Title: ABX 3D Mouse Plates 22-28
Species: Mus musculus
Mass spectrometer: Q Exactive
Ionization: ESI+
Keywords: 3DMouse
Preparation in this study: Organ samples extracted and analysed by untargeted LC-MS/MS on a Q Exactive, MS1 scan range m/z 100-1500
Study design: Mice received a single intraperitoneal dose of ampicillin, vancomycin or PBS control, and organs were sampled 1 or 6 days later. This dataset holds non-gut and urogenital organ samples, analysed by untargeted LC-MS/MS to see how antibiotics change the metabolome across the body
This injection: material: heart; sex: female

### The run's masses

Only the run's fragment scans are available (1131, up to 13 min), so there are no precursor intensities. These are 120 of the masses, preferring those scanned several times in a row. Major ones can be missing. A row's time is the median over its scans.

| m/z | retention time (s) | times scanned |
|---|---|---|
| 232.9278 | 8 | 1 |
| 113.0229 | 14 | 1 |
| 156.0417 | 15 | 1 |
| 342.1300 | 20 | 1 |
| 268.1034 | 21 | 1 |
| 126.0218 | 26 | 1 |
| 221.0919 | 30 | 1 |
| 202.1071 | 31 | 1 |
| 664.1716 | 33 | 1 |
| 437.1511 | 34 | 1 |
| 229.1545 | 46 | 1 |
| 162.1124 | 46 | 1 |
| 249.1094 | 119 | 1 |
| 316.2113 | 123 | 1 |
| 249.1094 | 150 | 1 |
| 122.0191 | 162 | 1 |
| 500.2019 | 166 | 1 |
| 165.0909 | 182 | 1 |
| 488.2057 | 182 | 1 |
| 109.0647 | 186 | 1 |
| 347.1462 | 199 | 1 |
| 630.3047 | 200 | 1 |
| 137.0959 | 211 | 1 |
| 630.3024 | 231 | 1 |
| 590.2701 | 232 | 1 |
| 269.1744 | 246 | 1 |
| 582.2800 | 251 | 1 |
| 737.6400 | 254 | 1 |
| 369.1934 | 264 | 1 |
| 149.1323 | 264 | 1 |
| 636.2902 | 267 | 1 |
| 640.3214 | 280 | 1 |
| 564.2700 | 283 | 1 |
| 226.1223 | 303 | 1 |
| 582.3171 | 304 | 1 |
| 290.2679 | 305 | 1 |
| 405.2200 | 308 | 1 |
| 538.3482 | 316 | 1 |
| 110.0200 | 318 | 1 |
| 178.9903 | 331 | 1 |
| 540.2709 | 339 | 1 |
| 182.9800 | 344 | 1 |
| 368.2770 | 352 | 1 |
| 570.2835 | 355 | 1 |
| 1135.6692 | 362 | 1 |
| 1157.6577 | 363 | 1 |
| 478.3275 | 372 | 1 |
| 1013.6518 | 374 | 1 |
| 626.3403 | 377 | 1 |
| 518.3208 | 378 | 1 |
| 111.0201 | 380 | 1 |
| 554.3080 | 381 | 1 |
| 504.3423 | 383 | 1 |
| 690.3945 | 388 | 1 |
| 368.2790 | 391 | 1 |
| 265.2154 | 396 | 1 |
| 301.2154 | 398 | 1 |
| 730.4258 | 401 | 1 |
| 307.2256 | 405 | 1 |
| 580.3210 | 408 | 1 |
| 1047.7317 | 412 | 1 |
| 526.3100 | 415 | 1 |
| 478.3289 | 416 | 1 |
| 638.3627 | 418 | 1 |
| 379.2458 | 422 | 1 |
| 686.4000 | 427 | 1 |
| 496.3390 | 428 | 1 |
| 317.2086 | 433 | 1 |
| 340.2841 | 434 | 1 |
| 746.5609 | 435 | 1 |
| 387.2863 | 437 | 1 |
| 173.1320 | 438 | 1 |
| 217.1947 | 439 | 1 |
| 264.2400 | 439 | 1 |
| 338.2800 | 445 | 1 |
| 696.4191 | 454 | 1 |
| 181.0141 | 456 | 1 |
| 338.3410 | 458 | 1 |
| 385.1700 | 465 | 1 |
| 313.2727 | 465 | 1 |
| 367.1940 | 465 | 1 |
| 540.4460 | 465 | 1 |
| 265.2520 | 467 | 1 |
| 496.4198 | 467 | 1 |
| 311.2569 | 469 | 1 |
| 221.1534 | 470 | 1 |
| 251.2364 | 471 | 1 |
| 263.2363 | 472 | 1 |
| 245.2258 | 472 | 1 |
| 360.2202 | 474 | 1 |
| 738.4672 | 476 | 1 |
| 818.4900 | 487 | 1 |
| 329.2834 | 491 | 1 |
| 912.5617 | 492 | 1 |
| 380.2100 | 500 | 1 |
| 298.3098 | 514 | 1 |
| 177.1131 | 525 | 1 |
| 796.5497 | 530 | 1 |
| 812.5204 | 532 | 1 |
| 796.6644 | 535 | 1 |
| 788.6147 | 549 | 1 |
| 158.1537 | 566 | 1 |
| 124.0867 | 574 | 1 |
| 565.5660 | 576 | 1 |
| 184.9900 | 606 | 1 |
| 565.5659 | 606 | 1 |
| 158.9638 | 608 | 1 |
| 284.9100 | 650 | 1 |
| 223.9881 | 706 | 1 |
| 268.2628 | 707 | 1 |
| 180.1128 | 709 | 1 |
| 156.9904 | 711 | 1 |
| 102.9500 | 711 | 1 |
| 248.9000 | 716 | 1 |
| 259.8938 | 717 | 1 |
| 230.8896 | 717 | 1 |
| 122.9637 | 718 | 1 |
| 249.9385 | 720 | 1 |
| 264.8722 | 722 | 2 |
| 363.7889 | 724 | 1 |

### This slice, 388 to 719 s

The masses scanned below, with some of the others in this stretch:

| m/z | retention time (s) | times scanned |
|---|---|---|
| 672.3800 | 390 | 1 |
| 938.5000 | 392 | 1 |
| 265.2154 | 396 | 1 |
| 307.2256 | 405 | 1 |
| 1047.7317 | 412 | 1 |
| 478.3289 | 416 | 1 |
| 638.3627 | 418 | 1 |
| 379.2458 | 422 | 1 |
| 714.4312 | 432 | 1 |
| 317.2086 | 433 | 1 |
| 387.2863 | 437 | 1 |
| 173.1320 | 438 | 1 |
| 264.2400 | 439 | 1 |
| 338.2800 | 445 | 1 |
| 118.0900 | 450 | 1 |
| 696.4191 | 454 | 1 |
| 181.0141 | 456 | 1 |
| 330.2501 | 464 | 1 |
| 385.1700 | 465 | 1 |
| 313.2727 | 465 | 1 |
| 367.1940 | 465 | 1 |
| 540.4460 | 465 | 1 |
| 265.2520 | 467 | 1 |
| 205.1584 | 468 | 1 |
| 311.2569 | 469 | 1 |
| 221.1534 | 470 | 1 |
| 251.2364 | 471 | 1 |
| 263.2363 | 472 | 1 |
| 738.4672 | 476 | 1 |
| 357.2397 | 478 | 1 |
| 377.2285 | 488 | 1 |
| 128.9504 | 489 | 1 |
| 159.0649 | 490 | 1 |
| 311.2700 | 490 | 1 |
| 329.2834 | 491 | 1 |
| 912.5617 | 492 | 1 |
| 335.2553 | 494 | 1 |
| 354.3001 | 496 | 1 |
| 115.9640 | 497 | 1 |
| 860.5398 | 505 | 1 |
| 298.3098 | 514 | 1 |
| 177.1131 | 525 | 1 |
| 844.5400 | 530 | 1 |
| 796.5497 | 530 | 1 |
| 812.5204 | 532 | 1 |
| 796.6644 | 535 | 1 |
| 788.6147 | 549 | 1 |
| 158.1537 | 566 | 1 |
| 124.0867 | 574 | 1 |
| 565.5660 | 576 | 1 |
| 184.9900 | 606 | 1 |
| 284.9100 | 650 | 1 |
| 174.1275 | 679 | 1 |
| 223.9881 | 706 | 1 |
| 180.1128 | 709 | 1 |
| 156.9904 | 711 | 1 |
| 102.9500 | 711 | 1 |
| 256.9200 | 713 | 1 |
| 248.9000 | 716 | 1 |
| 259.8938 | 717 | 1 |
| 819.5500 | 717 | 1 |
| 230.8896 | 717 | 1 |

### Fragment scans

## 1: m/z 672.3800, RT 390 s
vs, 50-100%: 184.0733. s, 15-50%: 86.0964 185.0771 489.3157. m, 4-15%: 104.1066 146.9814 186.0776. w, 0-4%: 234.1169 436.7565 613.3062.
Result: Tentative composition C32H60NNaO10P+. A better scan would help confirm this. Confidence 0.63.
Peak formulas, by exact mass: 146.9814 = C2H5NaO4P+; 104.1066 = C5H14NO+; 86.0964 = C5H12N+

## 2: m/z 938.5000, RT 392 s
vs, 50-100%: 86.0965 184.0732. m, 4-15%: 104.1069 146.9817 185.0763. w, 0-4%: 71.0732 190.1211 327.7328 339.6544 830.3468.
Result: Small ions: 104.1069 C5H14NO+, 86.0965 C5H12N+. No formula scored well. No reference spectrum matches.

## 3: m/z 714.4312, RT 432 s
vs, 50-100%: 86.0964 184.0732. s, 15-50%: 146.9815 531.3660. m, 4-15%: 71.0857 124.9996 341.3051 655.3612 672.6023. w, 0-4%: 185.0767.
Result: Small ions: 86.0964 C5H12N+, 71.0857 C5H11+. No formula scored well. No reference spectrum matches.

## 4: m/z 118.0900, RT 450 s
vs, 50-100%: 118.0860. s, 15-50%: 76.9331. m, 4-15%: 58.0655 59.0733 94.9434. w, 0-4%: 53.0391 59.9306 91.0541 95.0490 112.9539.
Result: No formula scored well. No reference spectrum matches.

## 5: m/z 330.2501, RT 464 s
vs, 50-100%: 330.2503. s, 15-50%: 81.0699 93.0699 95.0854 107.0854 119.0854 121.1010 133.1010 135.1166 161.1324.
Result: Ion formula C22H33O2+; adduct and structure open. What was isolated is the M+1 isotope of that ion. Confidence 0.95.

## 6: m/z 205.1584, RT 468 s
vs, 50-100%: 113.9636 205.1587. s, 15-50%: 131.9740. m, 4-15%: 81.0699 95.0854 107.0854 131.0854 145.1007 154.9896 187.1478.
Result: Ion formula C14H21O+; adduct and structure open. Some main peaks are unassigned, so the spectrum may be mixed.

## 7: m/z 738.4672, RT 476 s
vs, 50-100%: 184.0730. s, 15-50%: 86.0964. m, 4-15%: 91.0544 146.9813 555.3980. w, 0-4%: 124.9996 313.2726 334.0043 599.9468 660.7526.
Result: Small ions: 86.0964 C5H12N+. Ranked ion formulas (unconfirmed): C38H70NNaO9P+ 0.20. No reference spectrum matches.

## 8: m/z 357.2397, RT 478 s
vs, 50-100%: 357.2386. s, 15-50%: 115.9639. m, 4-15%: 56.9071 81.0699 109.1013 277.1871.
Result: Small ions: 109.1013 C8H13+, 81.0699 C6H9+. No formula scored well. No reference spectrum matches.

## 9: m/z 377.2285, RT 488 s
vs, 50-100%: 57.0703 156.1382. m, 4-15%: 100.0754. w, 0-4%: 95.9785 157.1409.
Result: Small ions: 156.1382 C9H18NO+, 100.0754 C5H10NO+, 57.0703 C4H9+. No formula scored well. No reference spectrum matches.

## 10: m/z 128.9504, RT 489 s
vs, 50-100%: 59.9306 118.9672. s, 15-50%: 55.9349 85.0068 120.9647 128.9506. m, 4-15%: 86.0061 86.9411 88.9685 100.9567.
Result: Reads as inorganic or metal-containing ion. Confidence 0.80.

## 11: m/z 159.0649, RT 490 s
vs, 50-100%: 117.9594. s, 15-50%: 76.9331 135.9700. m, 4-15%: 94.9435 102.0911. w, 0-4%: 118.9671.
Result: Reads as inorganic or metal-containing ion. Confidence 0.80.

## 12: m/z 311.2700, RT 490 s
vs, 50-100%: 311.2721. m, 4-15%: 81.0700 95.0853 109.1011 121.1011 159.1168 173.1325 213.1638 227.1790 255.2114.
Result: Tentative composition C23H35+. Confidence 0.74.
Peak formulas, by exact mass: 311.2721 = C23H35+ (precursor); 255.2114 = C19H27+ loss of C4H8; 227.1790 = C17H23+ loss of C6H12; 213.1638 = C16H21+ loss of C7H14; 173.1325 = C13H17+; 159.1168 = C12H15+; 121.1011 = C9H13+; 109.1011 = C8H13+; 95.0853 = C7H11+; 81.0700 = C6H9+

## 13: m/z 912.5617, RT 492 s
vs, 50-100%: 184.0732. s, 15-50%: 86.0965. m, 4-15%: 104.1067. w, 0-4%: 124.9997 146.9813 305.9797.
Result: Small ions: 104.1067 C5H14NO+, 86.0965 C5H12N+. No formula scored well. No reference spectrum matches.

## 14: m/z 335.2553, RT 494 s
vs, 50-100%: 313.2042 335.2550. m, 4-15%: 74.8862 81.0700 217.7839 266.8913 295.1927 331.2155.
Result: Ion formula C19H36NaO3+; adduct and structure open. Another ion of the same compound would help confirm this.

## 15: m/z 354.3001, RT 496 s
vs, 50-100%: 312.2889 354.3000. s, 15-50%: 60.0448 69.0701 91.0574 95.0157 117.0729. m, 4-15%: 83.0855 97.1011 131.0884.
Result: Ion formula C21H40NO3+; adduct and structure open. Confidence 0.93. Class: Fatty Acyls. A better scan would help confirm this.
Peak formulas, by exact mass: 354.3000 = C21H40NO3+ (precursor); 312.2889 = C19H38NO2+ loss of C2H2O; 97.1011 = C7H13+; 83.0855 = C6H11+; 69.0701 = C5H9+; 60.0448 = C2H6NO+
Ranked candidates: 14% methyl 10-acetamido-9-hydroxyoctadecanoate, CCCCCCCCC(NC(C)=O)C(O)CCCCCCCC(=O)OC as [M+H-H2O]+; 6% CCCCCCCCC1N=C(C)OC1CCCCCCCC(=O)OC as [M+H]+; 6% methyl 8-[(2S,3R)-1-acetyl-3-octylaziridin-2-yl]octanoate, CCCCCCCCC1C(CCCCCCCC(=O)OC)N1C(C)=O as [M+H]+; 5% CCCCCCCCC1OC(C)=NC1CCCCCCCC(=O)OC as [M+H]+; 69% other

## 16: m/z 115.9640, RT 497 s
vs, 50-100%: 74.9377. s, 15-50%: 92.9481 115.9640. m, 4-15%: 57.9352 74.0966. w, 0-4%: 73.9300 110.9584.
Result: Reads as inorganic or metal-containing ion. Confidence 0.80.

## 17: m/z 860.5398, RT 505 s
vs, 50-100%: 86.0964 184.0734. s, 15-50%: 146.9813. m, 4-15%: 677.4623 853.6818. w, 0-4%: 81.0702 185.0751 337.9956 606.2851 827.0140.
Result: Tentative composition C46H80NNaO10P+. Another ion of the same compound would help confirm this. Confidence 0.72.
Peak formulas, by exact mass: 146.9813 = C2H5NaO4P+; 86.0964 = C5H12N+

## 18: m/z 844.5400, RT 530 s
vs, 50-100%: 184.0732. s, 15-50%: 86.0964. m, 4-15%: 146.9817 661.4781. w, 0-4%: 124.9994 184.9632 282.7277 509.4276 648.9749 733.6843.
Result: Tentative composition C46H80NNaO9P+. Confidence 0.64.
Peak formulas, by exact mass: 146.9817 = C2H5NaO4P+; 86.0964 = C5H12N+

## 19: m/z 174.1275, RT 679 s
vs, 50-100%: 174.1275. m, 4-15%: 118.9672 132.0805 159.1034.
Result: Likely formula C12H15N ([M+H]+, ion C12H16N+). Confidence 0.90.
Peak formulas, by exact mass: 174.1275 = C12H16N+ (precursor); 159.1034 = C11H13N+•; 132.0805 = C9H10N+ loss of C3H6
Ranked candidates for C12H15N [M+H]+: 32% 2,2,4-Trimethyl-1,2-dihydroquinoline, CC1=CC(C)(C)Nc2ccccc21; 68% other

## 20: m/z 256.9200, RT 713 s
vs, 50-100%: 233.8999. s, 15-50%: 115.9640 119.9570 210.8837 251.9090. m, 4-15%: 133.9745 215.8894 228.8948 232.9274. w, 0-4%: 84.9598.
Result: Reads as inorganic or metal-containing ion. Confidence 0.80.

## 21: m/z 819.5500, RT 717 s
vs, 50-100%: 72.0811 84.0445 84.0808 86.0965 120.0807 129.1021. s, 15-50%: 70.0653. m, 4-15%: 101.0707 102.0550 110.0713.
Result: Small ions: 129.1021 C6H13N2O+, 120.0807 C8H10N+, 110.0713 C5H8N3+, 102.0550 C4H8NO2+, 101.0707 C4H9N2O+, 86.0965 C5H12N+, 84.0808 C5H10N+, 84.0445 C4H6NO+, 72.0811 C4H10N+, 70.0653 C4H8N+. No formula scored well. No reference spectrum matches.

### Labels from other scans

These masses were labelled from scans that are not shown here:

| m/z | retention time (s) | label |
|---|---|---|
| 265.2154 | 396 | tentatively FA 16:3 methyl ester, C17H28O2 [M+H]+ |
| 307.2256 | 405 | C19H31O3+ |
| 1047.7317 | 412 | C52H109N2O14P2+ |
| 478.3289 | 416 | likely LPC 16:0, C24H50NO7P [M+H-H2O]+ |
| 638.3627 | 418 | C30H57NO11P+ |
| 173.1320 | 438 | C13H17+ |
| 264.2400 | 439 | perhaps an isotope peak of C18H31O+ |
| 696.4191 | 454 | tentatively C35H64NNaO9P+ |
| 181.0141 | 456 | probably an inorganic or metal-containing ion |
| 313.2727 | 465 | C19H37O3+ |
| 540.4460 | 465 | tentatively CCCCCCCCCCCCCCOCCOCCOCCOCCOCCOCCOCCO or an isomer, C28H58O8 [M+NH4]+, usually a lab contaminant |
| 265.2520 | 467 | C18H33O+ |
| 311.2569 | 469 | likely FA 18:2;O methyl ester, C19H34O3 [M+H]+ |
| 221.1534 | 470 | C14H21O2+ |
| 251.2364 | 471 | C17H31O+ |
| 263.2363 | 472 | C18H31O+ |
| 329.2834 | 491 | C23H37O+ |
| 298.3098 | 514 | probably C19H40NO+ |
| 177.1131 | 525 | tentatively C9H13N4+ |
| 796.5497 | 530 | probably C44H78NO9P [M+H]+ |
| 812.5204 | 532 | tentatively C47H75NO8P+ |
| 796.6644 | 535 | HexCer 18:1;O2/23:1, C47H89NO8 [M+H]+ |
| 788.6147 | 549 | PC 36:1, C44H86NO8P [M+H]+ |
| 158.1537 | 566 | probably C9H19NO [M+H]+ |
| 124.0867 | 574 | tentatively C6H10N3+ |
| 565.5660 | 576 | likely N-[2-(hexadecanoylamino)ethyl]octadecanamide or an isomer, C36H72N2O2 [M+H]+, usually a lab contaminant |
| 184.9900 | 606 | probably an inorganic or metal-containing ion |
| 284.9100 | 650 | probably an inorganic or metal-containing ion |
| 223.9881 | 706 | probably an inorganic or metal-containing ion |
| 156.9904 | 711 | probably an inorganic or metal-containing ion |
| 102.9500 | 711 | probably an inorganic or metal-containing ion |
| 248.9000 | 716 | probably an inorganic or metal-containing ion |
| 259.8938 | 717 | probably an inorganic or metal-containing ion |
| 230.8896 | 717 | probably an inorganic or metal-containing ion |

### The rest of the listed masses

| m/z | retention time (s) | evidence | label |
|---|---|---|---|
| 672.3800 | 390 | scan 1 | tentatively C32H60NNaO10P+ |
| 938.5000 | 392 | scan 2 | unknown |
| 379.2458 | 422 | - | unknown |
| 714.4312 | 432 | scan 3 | unknown |
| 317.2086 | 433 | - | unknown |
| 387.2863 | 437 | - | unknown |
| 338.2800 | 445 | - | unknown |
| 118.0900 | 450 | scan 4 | unknown |
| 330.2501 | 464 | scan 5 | perhaps an isotope peak of C22H33O2+ |
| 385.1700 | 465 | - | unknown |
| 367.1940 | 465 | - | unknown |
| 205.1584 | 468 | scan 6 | probably C14H21O+ (the spectrum may be mixed) |
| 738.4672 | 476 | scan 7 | unknown |
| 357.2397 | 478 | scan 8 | unknown |
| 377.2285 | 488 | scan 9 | unknown |
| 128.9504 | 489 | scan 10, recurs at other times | probably an inorganic or metal-containing ion (perhaps background, or a peak's tail) |
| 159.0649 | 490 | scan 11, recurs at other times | probably an inorganic or metal-containing ion (perhaps background, or a peak's tail) |
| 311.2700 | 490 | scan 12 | tentatively C23H35+ |
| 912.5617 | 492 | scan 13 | unknown |
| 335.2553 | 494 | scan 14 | probably C19H36NaO3+ |
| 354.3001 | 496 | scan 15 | probably C21H40NO3+ |
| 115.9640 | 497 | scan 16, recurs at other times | probably an inorganic or metal-containing ion (perhaps background, or a peak's tail) |
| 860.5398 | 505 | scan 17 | tentatively C46H80NNaO10P+ |
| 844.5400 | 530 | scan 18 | tentatively C46H80NNaO9P+ |
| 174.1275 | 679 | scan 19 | probably C12H15N [M+H]+ |
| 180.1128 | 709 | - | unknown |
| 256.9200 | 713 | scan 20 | probably an inorganic or metal-containing ion |
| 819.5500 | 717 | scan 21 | unknown |